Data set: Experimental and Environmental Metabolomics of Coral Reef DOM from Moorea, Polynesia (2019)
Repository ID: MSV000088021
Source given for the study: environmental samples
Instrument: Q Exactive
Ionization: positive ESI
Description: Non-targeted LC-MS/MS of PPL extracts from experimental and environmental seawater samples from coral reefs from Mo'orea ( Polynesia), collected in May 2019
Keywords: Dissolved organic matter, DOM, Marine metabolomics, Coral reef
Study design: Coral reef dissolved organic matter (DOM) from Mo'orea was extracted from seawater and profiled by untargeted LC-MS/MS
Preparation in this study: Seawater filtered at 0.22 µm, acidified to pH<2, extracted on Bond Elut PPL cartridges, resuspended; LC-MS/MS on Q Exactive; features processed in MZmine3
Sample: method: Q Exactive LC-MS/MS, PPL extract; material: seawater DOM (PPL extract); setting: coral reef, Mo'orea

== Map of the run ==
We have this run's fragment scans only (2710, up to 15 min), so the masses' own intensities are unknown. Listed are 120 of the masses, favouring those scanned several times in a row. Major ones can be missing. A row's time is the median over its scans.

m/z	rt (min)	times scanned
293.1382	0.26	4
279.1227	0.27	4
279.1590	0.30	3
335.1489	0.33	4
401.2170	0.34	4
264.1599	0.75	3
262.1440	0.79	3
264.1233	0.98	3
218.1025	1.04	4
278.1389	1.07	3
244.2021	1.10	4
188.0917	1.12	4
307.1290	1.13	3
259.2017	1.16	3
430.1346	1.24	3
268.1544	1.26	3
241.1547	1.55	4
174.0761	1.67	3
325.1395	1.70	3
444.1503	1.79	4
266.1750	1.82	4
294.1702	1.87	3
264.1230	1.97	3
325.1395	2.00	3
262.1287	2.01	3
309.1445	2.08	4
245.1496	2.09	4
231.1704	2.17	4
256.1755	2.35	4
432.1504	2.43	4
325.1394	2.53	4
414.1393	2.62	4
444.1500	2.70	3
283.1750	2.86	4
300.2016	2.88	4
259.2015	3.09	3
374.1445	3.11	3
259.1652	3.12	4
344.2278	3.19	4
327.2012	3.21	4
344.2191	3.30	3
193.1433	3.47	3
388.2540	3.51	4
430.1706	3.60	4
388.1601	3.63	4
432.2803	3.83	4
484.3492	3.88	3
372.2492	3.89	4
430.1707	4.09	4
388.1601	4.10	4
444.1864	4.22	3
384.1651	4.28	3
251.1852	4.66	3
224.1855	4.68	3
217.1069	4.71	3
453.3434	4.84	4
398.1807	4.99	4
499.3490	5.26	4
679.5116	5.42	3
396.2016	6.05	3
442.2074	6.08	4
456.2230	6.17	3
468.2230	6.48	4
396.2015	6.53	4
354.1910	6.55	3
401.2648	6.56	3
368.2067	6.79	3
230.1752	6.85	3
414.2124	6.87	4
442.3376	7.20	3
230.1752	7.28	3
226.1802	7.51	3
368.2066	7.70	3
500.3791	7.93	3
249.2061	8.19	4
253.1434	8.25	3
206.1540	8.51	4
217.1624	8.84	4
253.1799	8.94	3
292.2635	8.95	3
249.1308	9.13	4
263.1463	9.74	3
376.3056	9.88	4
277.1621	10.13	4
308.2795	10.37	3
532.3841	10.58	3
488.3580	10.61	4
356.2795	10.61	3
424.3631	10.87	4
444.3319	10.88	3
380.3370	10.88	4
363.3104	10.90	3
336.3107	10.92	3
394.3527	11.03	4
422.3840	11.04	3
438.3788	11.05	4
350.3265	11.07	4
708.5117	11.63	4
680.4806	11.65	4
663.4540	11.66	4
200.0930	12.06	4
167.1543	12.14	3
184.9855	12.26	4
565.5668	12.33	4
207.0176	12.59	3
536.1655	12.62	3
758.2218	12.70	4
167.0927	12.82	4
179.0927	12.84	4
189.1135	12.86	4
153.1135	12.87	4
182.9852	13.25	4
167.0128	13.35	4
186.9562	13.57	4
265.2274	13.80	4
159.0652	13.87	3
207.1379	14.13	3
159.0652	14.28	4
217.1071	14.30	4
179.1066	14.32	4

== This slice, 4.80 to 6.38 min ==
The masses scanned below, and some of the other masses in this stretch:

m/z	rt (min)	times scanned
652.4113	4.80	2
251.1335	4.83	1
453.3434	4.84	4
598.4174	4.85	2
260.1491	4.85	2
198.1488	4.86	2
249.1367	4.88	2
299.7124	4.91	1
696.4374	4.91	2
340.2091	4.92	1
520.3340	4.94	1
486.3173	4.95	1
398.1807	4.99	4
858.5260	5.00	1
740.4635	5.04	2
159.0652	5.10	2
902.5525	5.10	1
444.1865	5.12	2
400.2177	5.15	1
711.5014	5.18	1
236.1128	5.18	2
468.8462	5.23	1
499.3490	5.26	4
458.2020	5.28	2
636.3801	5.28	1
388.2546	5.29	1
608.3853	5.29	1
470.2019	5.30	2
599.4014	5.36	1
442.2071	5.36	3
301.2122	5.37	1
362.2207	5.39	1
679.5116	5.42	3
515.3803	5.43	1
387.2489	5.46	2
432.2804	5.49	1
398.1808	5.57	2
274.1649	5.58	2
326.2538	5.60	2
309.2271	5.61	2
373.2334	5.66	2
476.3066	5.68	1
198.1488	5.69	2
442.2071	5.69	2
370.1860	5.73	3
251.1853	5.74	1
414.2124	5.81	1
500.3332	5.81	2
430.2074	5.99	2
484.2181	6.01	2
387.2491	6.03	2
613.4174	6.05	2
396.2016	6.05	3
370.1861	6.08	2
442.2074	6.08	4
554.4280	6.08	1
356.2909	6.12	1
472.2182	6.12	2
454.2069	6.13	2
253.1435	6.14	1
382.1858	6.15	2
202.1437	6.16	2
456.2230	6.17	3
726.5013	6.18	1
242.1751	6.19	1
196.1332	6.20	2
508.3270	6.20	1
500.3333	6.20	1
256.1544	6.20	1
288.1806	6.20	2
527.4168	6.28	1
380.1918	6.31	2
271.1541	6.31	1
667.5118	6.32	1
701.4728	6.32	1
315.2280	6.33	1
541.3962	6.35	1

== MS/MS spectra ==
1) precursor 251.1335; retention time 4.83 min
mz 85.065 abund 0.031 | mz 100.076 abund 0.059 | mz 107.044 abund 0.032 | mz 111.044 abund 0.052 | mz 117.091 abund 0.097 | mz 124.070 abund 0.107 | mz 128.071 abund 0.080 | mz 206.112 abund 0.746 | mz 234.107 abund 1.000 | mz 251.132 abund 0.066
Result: Ion formula probably C11H22ClN2O2+. The selected precursor is its M+2 isotope peak.

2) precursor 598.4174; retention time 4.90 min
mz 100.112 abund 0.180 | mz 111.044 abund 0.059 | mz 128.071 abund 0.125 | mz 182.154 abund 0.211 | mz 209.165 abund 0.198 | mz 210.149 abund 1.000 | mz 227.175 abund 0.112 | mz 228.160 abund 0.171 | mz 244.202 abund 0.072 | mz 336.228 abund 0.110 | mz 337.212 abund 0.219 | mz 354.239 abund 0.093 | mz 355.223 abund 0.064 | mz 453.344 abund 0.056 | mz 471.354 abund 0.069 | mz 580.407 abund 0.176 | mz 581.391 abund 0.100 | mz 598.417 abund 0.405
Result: C30H56N5O7+; most likely C30H55N5O7 as [M+H]+. No structure assigned. Estimated probability 0.89.
Assigned peaks:
- 100.112: C6H14N+
- 111.044: C6H7O2+
- 128.071: C6H10NO2+
- 182.154: C11H20NO+
- 209.165: C12H21N2O+
- 210.149: C12H20NO2+
- 227.175: C12H23N2O2+
- 228.160: C12H22NO3+
- 244.202: C12H26N3O2+
- 336.228: C18H30N3O3+
- 337.212: C18H29N2O4+
- 354.239: C18H32N3O4+
- 355.223: C18H31N2O5+
- 453.344: C24H45N4O4+
- 471.354: C24H47N4O5+
- 580.407: C30H54N5O6+ loss of H2O
- 581.391: C30H53N4O7+ loss of NH3
- 598.417: precursor

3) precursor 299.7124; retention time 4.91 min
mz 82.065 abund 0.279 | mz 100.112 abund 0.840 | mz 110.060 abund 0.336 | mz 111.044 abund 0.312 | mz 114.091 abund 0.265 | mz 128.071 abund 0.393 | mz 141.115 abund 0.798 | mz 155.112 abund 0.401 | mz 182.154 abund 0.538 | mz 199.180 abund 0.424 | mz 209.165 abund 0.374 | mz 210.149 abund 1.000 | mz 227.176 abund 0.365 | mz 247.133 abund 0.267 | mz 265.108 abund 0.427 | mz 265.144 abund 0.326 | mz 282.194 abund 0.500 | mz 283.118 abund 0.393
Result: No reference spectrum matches. No confident formula. Low-mass fragments fit 82.065 C5H8N+.

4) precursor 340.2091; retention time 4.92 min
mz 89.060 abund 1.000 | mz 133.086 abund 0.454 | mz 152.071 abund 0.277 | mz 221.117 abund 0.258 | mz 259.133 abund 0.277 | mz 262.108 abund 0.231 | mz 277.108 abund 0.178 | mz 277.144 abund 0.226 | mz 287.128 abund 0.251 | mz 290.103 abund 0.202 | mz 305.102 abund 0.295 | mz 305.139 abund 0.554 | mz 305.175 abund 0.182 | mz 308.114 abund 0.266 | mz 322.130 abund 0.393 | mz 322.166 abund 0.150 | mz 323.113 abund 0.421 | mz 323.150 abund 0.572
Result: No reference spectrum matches. No confident formula. Low-mass fragments fit 133.086 C6H13O3+, 89.060 C4H9O2+. Possible markers: 133.086 (polyethylene glycol unit), 89.060 (polyethylene glycol unit).

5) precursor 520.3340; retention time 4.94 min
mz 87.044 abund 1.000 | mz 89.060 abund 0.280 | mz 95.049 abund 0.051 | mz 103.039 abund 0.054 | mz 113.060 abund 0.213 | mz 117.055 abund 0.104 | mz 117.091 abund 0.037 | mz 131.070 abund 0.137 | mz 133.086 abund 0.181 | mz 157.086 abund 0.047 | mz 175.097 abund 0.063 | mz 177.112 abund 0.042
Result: Likely undecaethylene glycol, OCCOCCOCCOCCOCCOCCOCCOCCOCCOCCOCCO (C22H46O12, [M+NH4]+). Estimated probability 0.71.
Assigned peaks:
- 87.044: C4H7O2+
- 89.060: C4H9O2+ (piece *CCOCCO)
- 95.049: C6H7O+
- 103.039: C4H7O3+
- 113.060: C6H9O2+
- 117.055: C5H9O3+
- 131.070: C6H11O3+
- 133.086: C6H13O3+ (piece *CCOCCOCCO)
- 157.086: C8H13O3+
- 175.097: C8H15O4+
- 177.112: C8H17O4+ (piece *CCOCCOCCOCCO)
Structure candidates for C22H46O12 [M+NH4]+, most likely first:
- undecaethylene glycol, OCCOCCOCCOCCOCCOCCOCCOCCOCCOCCOCCO 0.71
- none of these 0.29

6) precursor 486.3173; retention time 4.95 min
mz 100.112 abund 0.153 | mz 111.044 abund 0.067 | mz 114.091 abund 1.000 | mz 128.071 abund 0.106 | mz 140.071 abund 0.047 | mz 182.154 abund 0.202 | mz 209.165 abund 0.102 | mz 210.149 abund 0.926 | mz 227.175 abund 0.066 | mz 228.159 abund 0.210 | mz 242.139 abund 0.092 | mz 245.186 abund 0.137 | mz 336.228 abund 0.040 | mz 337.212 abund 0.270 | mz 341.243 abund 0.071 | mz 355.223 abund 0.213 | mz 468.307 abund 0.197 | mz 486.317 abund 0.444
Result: [M+H]+ of C24H43N3O7; a weak lead is O=C(O)CCCCCNC(=O)CCCCCNC(=O)CCCCCNC(=O)CCCCC(=O)O or something close to it. Estimated probability 0.51.
Assigned peaks:
- 100.112: C6H14N+
- 111.044: C6H7O2+
- 114.091: C6H12NO+
- 128.071: C6H10NO2+
- 140.071: C7H10NO2+
- 182.154: C11H20NO+
- 209.165: C12H21N2O+
- 210.149: C12H20NO2+
- 227.175: C12H23N2O2+
- 228.159: C12H22NO3+
- 242.139: C12H20NO4+
- 245.186: C12H25N2O3+
- 336.228: C18H30N3O3+
- 337.212: C18H29N2O4+
- 341.243: C18H33N2O4+
- 355.223: C18H31N2O5+
- 468.307: C24H42N3O6+ loss of H2O
- 486.317: precursor
Structure candidates for C24H43N3O7 [M+H]+, most likely first:
- O=C(O)CCCCCNC(=O)CCCCCNC(=O)CCCCCNC(=O)CCCCC(=O)O 0.18
- none of these 0.82

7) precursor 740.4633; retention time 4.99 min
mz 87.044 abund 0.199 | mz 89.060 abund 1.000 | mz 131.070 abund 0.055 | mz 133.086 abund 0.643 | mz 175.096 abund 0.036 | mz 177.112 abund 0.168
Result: Likely HO-PEG16-OH, OCCOCCOCCOCCOCCOCCOCCOCCOCCOCCOCCOCCOCCOCCOCCOCCO (C32H66O17, [M+NH4]+). Estimated probability 0.84. Class: Organooxygen compounds.
Assigned peaks:
- 87.044: C4H7O2+
- 89.060: C4H9O2+ (piece *CCOCCO)
- 131.070: C6H11O3+
- 133.086: C6H13O3+ (piece *CCOCCOCCO)
- 177.112: C8H17O4+ (piece *CCOCCOCCOCCO)
Structure candidates for C32H66O17 [M+NH4]+, most likely first:
- HO-PEG16-OH, OCCOCCOCCOCCOCCOCCOCCOCCOCCOCCOCCOCCOCCOCCOCCOCCO 0.84
- none of these 0.16

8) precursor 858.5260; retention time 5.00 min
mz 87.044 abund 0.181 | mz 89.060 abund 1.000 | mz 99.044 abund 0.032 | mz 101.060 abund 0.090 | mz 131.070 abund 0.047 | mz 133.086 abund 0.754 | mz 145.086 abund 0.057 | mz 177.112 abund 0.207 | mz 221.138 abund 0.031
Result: Ion formula probably C37H80NO20+. Estimated probability 0.69.
Assigned peaks:
- 87.044: C4H7O2+
- 89.060: C4H9O2+
- 101.060: C5H9O2+
- 131.070: C6H11O3+
- 133.086: C6H13O3+
- 145.086: C7H13O3+
- 177.112: C8H17O4+

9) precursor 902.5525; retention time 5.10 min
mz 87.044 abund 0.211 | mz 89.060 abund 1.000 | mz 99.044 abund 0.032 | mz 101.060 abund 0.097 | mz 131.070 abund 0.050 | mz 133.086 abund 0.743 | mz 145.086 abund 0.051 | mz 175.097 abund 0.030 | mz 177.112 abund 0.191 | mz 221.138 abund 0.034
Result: Ion formula probably C39H84NO21+. Estimated probability 0.61.
Assigned peaks:
- 87.044: C4H7O2+
- 89.060: C4H9O2+
- 101.060: C5H9O2+
- 131.070: C6H11O3+
- 133.086: C6H13O3+
- 145.086: C7H13O3+
- 177.112: C8H17O4+

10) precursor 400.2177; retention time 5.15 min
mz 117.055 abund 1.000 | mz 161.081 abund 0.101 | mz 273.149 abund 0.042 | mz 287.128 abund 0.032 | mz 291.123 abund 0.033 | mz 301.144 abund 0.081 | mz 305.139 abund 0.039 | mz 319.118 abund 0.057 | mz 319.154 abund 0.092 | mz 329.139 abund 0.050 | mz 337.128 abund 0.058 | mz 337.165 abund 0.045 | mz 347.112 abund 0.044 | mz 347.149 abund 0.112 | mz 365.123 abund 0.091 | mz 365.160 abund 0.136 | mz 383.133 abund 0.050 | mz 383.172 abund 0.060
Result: [M+NH4]+ of C16H30O10; a weak lead is COC(=O)COCCOCCOCCOCCOCCOCC(=O)OC or something close to it. Estimated probability 0.51. Class: Carboxylic acids and derivatives.
Assigned peaks:
- 117.055: C5H9O3+
- 161.081: C7H13O4+
Structure candidates for C16H30O10 [M+NH4]+, most likely first:
- COC(=O)COCCOCCOCCOCCOCCOCC(=O)OC 0.07
- O=C(O)CCOCCOCCOCCOCCOCCOCCC(=O)O 0.07
- none of these 0.86

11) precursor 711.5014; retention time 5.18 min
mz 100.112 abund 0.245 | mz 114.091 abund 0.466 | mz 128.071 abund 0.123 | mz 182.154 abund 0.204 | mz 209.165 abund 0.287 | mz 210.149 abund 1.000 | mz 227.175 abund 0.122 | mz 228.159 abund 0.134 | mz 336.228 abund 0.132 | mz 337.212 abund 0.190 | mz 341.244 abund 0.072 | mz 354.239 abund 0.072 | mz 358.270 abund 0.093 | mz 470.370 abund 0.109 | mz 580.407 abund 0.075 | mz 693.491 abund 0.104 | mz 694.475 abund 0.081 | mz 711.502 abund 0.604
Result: C36H67N6O8+; most likely C36H66N6O8 as [M+H]+. No structure assigned. Estimated probability 0.72.
Assigned peaks:
- 100.112: C6H14N+
- 114.091: C6H12NO+
- 128.071: C6H10NO2+
- 182.154: C11H20NO+
- 209.165: C12H21N2O+
- 210.149: C12H20NO2+
- 227.175: C12H23N2O2+
- 228.159: C12H22NO3+
- 336.228: C18H30N3O3+
- 337.212: C18H29N2O4+
- 341.244: C18H33N2O4+
- 354.239: C18H32N3O4+
- 358.270: C18H36N3O4+
- 470.370: C24H48N5O4+
- 580.407: C30H54N5O6+
- 693.491: C36H65N6O7+ loss of H2O
- 694.475: C36H64N5O8+ loss of NH3
- 711.502: precursor

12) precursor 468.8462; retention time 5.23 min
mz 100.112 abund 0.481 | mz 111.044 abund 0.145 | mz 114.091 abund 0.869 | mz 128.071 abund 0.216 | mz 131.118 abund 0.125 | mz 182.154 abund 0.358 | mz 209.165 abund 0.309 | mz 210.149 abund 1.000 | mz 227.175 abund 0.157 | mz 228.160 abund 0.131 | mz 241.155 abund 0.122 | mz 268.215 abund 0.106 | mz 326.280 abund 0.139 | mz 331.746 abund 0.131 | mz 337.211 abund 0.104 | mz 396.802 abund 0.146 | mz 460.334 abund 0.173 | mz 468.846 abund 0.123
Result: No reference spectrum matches. No confident formula. Low-mass fragments fit 131.118 C6H15N2O+, 128.071 C6H10NO2+, 114.091 C6H12NO+, 111.044 C6H7O2+, 100.112 C6H14N+.

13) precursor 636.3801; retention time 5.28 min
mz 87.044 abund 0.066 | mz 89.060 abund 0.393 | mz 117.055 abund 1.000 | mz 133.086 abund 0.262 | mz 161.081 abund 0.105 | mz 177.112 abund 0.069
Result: Likely COC(=O)COCCOCCOCCOCCOCCOCCOCCOCCOCCOCCOCCOCCO (C27H54O15, [M+NH4]+). Estimated probability 0.74.
Assigned peaks:
- 87.044: C4H7O2+
- 89.060: C4H9O2+ (piece *CCOCCO)
- 117.055: C5H9O3+
- 133.086: C6H13O3+ (piece *CCOCCOCCO)
- 161.081: C7H13O4+
- 177.112: C8H17O4+ (piece *CCOCCOCCOCCO)
Structure candidates for C27H54O15 [M+NH4]+, most likely first:
- COC(=O)COCCOCCOCCOCCOCCOCCOCCOCCOCCOCCOCCOCCO 0.74
- O=C(O)CCOCCOCCOCCOCCOCCOCCOCCOCCOCCOCCOCCOCCO 0.06
- none of these 0.20

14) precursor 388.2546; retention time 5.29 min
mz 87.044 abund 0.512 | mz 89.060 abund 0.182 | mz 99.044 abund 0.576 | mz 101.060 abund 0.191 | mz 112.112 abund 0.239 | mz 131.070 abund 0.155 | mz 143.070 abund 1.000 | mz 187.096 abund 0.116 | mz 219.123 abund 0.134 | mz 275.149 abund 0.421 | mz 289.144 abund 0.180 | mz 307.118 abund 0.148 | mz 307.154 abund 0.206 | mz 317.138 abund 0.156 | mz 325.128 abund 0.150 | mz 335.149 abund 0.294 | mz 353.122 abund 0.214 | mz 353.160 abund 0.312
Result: Ion formula probably C16H38NO9+. Estimated probability 0.58.
Assigned peaks:
- 87.044: C4H7O2+
- 89.060: C4H9O2+
- 99.044: C5H7O2+
- 101.060: C5H9O2+
- 131.070: C6H11O3+
- 143.070: C7H11O3+
- 187.096: C9H15O4+
- 275.149: C13H23O6+

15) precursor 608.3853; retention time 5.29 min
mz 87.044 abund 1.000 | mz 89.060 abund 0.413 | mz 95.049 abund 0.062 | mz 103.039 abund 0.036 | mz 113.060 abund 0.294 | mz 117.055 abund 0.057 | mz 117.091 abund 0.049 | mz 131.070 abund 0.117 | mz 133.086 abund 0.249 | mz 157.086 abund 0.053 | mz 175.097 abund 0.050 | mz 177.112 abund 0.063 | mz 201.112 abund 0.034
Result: Likely HO-PEG13-OH, OCCOCCOCCOCCOCCOCCOCCOCCOCCOCCOCCOCCOCCO (C26H54O14, [M+NH4]+). Estimated probability 0.79.
Assigned peaks:
- 87.044: C4H7O2+
- 89.060: C4H9O2+ (piece *CCOCCO)
- 95.049: C6H7O+
- 113.060: C6H9O2+
- 117.055: C5H9O3+
- 117.091: C6H13O2+
- 131.070: C6H11O3+
- 133.086: C6H13O3+ (piece *CCOCCOCCO)
- 157.086: C8H13O3+
- 175.097: C8H15O4+
- 177.112: C8H17O4+ (piece *CCOCCOCCOCCO)
Structure candidates for C26H54O14 [M+NH4]+, most likely first:
- HO-PEG13-OH, OCCOCCOCCOCCOCCOCCOCCOCCOCCOCCOCCOCCOCCO 0.79
- none of these 0.21

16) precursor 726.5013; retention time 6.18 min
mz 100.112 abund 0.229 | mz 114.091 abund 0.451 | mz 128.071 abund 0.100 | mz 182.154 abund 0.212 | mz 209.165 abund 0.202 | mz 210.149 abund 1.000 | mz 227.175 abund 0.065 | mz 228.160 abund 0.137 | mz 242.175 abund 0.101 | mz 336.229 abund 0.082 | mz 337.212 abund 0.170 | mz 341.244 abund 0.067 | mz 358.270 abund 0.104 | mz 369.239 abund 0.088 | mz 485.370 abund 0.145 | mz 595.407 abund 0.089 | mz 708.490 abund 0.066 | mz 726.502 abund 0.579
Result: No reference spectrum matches. No confident formula. Low-mass fragments fit 128.071 C6H10NO2+, 114.091 C6H12NO+, 100.112 C6H14N+.

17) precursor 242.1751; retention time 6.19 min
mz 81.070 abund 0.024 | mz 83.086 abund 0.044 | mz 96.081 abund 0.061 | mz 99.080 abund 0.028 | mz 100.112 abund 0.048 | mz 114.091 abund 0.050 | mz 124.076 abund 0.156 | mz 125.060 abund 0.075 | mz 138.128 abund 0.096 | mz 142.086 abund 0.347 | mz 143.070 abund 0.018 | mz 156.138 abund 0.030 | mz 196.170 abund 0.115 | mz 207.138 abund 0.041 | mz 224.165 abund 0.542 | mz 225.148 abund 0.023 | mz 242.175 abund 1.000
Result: The ion is C13H24NO3+. Estimated probability 1.00. Class: Fatty Acyls.
Assigned peaks:
- 81.070: C6H9+
- 83.086: C6H11+
- 96.081: C6H10N+
- 99.080: C6H11O+
- 100.112: C6H14N+
- 114.091: C6H12NO+
- 124.076: C7H10NO+
- 125.060: C7H9O2+
- 138.128: C9H16N+
- 142.086: C7H12NO2+
- 156.138: C9H18NO+ loss of C4H6O2
- 196.170: C12H22NO+ loss of CH2O2
- 207.138: C13H19O2+ loss of H2O + NH3
- 224.165: C13H22NO2+ loss of H2O
- 225.148: C13H21O3+ loss of NH3
- 242.175: precursor

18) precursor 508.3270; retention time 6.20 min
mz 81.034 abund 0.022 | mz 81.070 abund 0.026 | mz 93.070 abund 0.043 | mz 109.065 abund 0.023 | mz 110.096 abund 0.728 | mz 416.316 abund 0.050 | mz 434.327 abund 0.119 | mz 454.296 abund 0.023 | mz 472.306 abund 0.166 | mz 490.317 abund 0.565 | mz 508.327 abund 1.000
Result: The ion is C28H46NO7+. Estimated probability 1.00.
Assigned peaks:
- 93.070: C7H9+
- 110.096: C7H12N+
- 416.316: C26H42NO3+ loss of C2H4O4
- 434.327: C26H44NO4+ loss of C2H2O3
- 472.306: C28H42NO5+ loss of 2 H2O
- 490.317: C28H44NO6+ loss of H2O
- 508.327: precursor

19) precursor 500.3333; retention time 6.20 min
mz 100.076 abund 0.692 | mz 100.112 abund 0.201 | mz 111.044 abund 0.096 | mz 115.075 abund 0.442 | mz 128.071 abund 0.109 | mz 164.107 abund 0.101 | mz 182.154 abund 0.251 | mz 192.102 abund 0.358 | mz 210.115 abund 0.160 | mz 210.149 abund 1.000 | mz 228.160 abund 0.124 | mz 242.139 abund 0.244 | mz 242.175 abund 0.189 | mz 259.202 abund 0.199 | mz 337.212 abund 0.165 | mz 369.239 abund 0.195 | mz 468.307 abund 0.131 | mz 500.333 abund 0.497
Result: C25H46N3O7+; most likely C25H45N3O7 as [M+H]+. No structure assigned. Estimated probability 0.88.
Assigned peaks:
- 100.076: C5H10NO+
- 100.112: C6H14N+
- 111.044: C6H7O2+
- 115.075: C6H11O2+
- 128.071: C6H10NO2+
- 164.107: C10H14NO+
- 182.154: C11H20NO+
- 192.102: C11H14NO2+
- 210.115: C14H14N2+•
- 210.149: C12H20NO2+
- 228.160: C12H22NO3+
- 242.139: C12H20NO4+
- 242.175: C13H24NO3+
- 259.202: C13H27N2O3+
- 337.212: C18H29N2O4+
- 369.239: C19H33N2O5+
- 468.307: C24H42N3O6+ loss of CH4O
- 500.333: precursor

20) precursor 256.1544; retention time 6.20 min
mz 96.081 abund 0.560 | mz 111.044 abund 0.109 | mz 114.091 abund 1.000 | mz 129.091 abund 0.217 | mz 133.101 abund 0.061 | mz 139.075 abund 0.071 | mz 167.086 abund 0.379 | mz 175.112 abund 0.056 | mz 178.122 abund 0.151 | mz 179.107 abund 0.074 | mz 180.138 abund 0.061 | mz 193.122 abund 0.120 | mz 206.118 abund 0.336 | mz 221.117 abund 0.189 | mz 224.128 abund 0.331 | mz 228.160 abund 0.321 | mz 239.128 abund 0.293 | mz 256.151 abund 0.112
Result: The ion is C13H22NO4+. Estimated probability 0.98.
Assigned peaks:
- 96.081: C6H10N+
- 111.044: C6H7O2+
- 114.091: C6H12NO+
- 129.091: C7H13O2+
- 133.101: C10H13+
- 139.075: C8H11O2+
- 167.086: C13H11+
- 175.112: C12H15O+
- 178.122: C11H16NO+ loss of C2H6O3
- 179.107: C11H15O2+ loss of C2H7NO2
- 180.138: C11H18NO+ loss of C2H4O3
- 193.122: C12H17O2+ loss of CH5NO2
- 206.118: C12H16NO2+
- 221.117: C13H17O3+ loss of H2O + NH3
- 224.128: C12H18NO3+ loss of CH4O
- 228.160: C12H22NO3+ loss of CO
- 239.128: C13H19O4+ loss of NH3

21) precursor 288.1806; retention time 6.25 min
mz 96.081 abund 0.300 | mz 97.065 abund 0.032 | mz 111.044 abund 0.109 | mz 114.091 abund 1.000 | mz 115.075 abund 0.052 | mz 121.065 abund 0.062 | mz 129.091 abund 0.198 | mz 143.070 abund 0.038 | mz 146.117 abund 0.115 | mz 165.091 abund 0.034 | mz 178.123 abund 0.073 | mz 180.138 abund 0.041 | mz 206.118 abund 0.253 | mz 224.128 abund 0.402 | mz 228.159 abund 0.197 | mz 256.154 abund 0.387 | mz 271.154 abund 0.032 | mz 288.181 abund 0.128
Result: The ion is C14H26NO5+. Estimated probability 1.00. Class: Fatty Acyls.
Assigned peaks:
- 96.081: C6H10N+
- 111.044: C6H7O2+
- 114.091: C6H12NO+
- 115.075: C6H11O2+
- 121.065: C8H9O+
- 129.091: C7H13O2+
- 146.117: C7H16NO2+
- 178.123: C11H16NO+
- 180.138: C11H18NO+
- 206.118: C12H16NO2+
- 224.128: C12H18NO3+
- 228.159: C12H22NO3+ loss of C2H4O2
- 256.154: C13H22NO4+ loss of CH4O
- 288.181: precursor

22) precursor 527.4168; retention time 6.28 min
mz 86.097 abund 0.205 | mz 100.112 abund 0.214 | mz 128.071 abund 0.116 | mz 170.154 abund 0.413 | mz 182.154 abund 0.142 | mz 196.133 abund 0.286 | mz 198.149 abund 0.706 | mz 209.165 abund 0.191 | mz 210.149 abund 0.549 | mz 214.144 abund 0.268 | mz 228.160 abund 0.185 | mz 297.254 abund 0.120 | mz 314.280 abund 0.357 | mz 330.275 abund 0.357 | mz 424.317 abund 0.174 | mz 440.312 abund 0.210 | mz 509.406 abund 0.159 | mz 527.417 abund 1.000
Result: C28H55N4O5+; most likely C28H54N4O5 as [M+H]+. No structure assigned. Estimated probability 0.98.
Assigned peaks:
- 86.097: C5H12N+
- 100.112: C6H14N+
- 128.071: C6H10NO2+
- 170.154: C10H20NO+
- 182.154: C11H20NO+
- 196.133: C11H18NO2+
- 198.149: C11H20NO2+
- 209.165: C12H21N2O+
- 210.149: C12H20NO2+
- 214.144: C11H20NO3+
- 228.160: C12H22NO3+
- 297.254: C17H33N2O2+
- 314.280: C17H36N3O2+
- 330.275: C17H36N3O3+
- 424.317: C23H42N3O4+
- 440.312: C23H42N3O5+ loss of C5H13N
- 509.406: C28H53N4O4+ loss of H2O
- 527.417: precursor

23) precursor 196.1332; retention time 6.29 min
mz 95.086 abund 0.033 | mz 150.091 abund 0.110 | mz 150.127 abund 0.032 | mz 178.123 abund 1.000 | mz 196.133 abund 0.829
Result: The ion is C11H18NO2+. Estimated probability 1.00.
Assigned peaks:
- 150.091: C9H12NO+ loss of C2H6O
- 178.123: C11H16NO+ loss of H2O
- 196.133: precursor

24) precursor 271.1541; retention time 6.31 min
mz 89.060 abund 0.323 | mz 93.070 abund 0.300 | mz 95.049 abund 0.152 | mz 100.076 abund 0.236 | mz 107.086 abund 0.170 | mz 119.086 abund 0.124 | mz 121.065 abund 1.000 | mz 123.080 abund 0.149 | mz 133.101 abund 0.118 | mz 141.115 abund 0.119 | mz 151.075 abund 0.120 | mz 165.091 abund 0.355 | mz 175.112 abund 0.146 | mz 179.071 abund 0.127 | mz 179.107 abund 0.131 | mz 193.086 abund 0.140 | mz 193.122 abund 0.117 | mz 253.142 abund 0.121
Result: The ion is C14H23O5+. Estimated probability 1.00.
Assigned peaks:
- 89.060: C4H9O2+
- 93.070: C7H9+
- 95.049: C6H7O+
- 107.086: C8H11+
- 119.086: C9H11+
- 121.065: C8H9O+
- 123.080: C8H11O+
- 133.101: C10H13+
- 151.075: C9H11O2+
- 165.091: C10H13O2+
- 175.112: C12H15O+
- 179.107: C11H15O2+ loss of C3H8O3
- 193.086: C11H13O3+
- 193.122: C12H17O2+ loss of C2H6O3

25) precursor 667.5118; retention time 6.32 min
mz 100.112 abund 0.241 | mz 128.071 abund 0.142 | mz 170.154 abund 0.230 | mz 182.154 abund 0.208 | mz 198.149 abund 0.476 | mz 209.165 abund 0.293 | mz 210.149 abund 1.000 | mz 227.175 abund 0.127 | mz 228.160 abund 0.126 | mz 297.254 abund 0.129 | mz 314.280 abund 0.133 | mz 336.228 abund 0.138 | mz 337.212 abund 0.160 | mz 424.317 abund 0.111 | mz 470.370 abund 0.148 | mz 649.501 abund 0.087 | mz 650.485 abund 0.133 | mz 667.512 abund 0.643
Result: C35H67N6O6+; most likely C35H66N6O6 as [M+H]+. No structure assigned. Estimated probability 0.96.
Assigned peaks:
- 100.112: C6H14N+
- 128.071: C6H10NO2+
- 170.154: C10H20NO+
- 182.154: C11H20NO+
- 198.149: C11H20NO2+
- 209.165: C12H21N2O+
- 210.149: C12H20NO2+
- 227.175: C12H23N2O2+
- 228.160: C12H22NO3+
- 297.254: C17H33N2O2+
- 314.280: C17H36N3O2+
- 336.228: C18H30N3O3+
- 337.212: C18H29N2O4+
- 424.317: C23H42N3O4+
- 470.370: C24H48N5O4+
- 649.501: C35H65N6O5+ loss of H2O
- 650.485: C35H64N5O6+ loss of NH3
- 667.512: precursor

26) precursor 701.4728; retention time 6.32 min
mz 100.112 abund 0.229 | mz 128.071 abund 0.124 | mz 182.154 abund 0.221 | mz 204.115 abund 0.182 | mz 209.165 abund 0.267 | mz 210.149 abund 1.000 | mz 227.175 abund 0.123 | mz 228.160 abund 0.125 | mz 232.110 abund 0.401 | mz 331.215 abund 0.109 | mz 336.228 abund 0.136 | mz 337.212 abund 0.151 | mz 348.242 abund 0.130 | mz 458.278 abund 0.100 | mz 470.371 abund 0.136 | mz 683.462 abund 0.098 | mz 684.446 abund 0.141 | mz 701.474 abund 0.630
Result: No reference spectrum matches. Ranked ion formulas (unconfirmed): C40H65N2O8+, score 0.81. Top candidate: [M+H]+ of C40H64N2O8. Assuming C40H65N2O8+: assigned product ions: 684.446 C40H62NO8+, 683.462 C40H63N2O7+, 337.212 C18H29N2O4+, 228.160 C12H22NO3+, 227.175 C12H23N2O2+, 210.149 C12H20NO2+, 209.165 C12H21N2O+, 182.154 C11H20NO+, 128.071 C6H10NO2+, 100.112 C6H14N+. Mass differences fit NH3 to 684.446.

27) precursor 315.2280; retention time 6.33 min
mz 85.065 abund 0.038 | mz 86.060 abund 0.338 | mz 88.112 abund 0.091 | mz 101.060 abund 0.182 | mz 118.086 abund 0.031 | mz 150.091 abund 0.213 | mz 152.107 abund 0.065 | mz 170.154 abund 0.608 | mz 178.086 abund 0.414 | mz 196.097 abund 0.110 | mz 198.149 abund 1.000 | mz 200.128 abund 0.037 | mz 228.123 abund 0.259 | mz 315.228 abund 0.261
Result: C16H31N2O4+; most likely C16H30N2O4 as [M+H]+. No structure assigned. Estimated probability 0.99.
Assigned peaks:
- 86.060: C4H8NO+
- 88.112: C5H14N+
- 101.060: C5H9O2+
- 150.091: C9H12NO+
- 152.107: C9H14NO+
- 170.154: C10H20NO+
- 198.149: C11H20NO2+
- 228.123: C11H18NO4+ loss of C5H13N
- 315.228: precursor

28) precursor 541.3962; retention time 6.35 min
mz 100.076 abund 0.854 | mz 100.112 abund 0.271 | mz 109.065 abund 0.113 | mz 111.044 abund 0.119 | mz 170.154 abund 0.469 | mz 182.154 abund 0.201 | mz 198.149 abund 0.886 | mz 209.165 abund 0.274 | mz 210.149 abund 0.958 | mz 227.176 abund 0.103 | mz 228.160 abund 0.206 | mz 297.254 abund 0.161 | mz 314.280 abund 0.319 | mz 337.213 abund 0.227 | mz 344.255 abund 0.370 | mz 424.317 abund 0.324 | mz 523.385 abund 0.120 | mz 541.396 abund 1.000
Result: C28H53N4O6+; most likely C28H52N4O6 as [M+H]+. No structure assigned. Estimated probability 0.97.
Assigned peaks:
- 100.076: C5H10NO+
- 100.112: C6H14N+
- 109.065: C7H9O+
- 111.044: C6H7O2+
- 170.154: C10H20NO+
- 182.154: C11H20NO+
- 198.149: C11H20NO2+
- 209.165: C12H21N2O+
- 210.149: C12H20NO2+
- 227.176: C12H23N2O2+
- 228.160: C12H22NO3+
- 297.254: C17H33N2O2+
- 314.280: C17H36N3O2+
- 337.213: C18H29N2O4+
- 344.255: C17H34N3O4+
- 424.317: C23H42N3O4+
- 523.385: C28H51N4O5+ loss of H2O
- 541.396: precursor

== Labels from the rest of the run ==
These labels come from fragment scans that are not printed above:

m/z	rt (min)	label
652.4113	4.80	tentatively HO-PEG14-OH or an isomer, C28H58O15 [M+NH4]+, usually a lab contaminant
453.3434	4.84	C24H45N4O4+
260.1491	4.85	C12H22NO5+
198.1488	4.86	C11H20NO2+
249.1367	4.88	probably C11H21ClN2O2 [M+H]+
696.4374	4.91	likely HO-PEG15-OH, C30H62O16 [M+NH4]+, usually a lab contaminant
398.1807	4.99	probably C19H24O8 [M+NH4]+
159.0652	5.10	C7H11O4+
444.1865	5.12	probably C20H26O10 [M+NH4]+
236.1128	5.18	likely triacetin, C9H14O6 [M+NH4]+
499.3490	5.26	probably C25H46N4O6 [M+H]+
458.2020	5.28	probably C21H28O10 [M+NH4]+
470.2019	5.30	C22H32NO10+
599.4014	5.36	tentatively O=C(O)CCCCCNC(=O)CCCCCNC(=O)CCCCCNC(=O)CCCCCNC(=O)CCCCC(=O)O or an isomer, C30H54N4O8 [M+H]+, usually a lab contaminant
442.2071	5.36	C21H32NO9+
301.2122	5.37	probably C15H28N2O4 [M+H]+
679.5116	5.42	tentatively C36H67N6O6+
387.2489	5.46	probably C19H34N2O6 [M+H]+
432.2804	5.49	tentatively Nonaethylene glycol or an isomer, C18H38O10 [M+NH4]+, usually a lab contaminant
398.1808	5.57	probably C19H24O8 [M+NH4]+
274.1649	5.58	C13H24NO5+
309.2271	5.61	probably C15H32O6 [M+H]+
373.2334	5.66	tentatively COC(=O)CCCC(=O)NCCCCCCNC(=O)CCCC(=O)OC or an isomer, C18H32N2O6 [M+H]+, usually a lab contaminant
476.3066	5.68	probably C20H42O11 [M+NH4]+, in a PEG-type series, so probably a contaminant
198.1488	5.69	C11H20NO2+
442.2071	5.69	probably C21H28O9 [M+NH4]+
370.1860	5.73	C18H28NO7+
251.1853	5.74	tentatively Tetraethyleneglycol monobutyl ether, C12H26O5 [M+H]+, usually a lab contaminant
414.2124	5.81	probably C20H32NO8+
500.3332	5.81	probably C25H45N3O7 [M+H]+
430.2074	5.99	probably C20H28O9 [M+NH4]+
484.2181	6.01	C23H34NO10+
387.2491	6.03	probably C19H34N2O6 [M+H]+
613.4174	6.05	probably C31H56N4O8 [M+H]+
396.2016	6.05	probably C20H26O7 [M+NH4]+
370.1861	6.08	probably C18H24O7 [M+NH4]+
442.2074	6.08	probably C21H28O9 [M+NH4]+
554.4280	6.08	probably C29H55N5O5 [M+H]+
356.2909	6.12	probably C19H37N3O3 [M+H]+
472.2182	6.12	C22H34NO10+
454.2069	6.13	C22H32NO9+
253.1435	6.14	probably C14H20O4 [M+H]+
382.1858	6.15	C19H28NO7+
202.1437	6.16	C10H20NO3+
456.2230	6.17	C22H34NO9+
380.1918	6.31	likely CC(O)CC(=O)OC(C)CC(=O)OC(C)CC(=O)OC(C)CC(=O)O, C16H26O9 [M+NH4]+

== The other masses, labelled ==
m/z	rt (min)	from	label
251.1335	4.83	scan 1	perhaps an isotope peak of C11H22ClN2O2+
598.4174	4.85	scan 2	probably C30H55N5O7 [M+H]+
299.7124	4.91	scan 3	unlabelled
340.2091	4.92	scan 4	unlabelled
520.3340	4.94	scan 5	likely undecaethylene glycol, C22H46O12 [M+NH4]+, usually a lab contaminant
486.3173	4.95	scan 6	tentatively O=C(O)CCCCCNC(=O)CCCCCNC(=O)CCCCCNC(=O)CCCCC(=O)O or an isomer, C24H43N3O7 [M+H]+, usually a lab contaminant
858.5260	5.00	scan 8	tentatively C37H80NO20+
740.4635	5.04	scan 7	likely HO-PEG16-OH, C32H66O17 [M+NH4]+, usually a lab contaminant
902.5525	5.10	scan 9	tentatively C39H84NO21+
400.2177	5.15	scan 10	tentatively COC(=O)COCCOCCOCCOCCOCCOCC(=O)OC or an isomer, C16H30O10 [M+NH4]+, usually a lab contaminant
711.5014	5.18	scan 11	probably C36H66N6O8 [M+H]+
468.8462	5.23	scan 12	unlabelled
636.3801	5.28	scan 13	likely COC(=O)COCCOCCOCCOCCOCCOCCOCCOCCOCCOCCOCCOCCO, C27H54O15 [M+NH4]+, usually a lab contaminant
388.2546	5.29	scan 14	tentatively C16H38NO9+, in a PEG-type series, so probably a contaminant
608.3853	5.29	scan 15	likely HO-PEG13-OH, C26H54O14 [M+NH4]+, usually a lab contaminant
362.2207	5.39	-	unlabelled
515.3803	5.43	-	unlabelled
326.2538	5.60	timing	probably [M+NH4]+ of the molecule that gives 309.2271 (C15H32O6)
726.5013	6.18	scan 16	unlabelled
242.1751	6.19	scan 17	C13H24NO3+
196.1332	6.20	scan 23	C11H18NO2+
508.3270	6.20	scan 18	C28H46NO7+
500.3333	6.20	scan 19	probably C25H45N3O7 [M+H]+
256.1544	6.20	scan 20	C13H22NO4+
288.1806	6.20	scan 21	C14H26NO5+, in a PEG-type series, so probably a contaminant
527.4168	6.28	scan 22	probably C28H54N4O5 [M+H]+
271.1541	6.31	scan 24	C14H23O5+
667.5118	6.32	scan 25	probably C35H66N6O6 [M+H]+
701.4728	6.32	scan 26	unlabelled
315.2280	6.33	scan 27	probably C16H30N2O4 [M+H]+
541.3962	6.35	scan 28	probably C28H52N4O6 [M+H]+

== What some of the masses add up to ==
- At 5.61 min, 2 masses probably come from one molecule, C15H32O6: 309.2271 [M+H]+ and 326.2538 [M+NH4]+.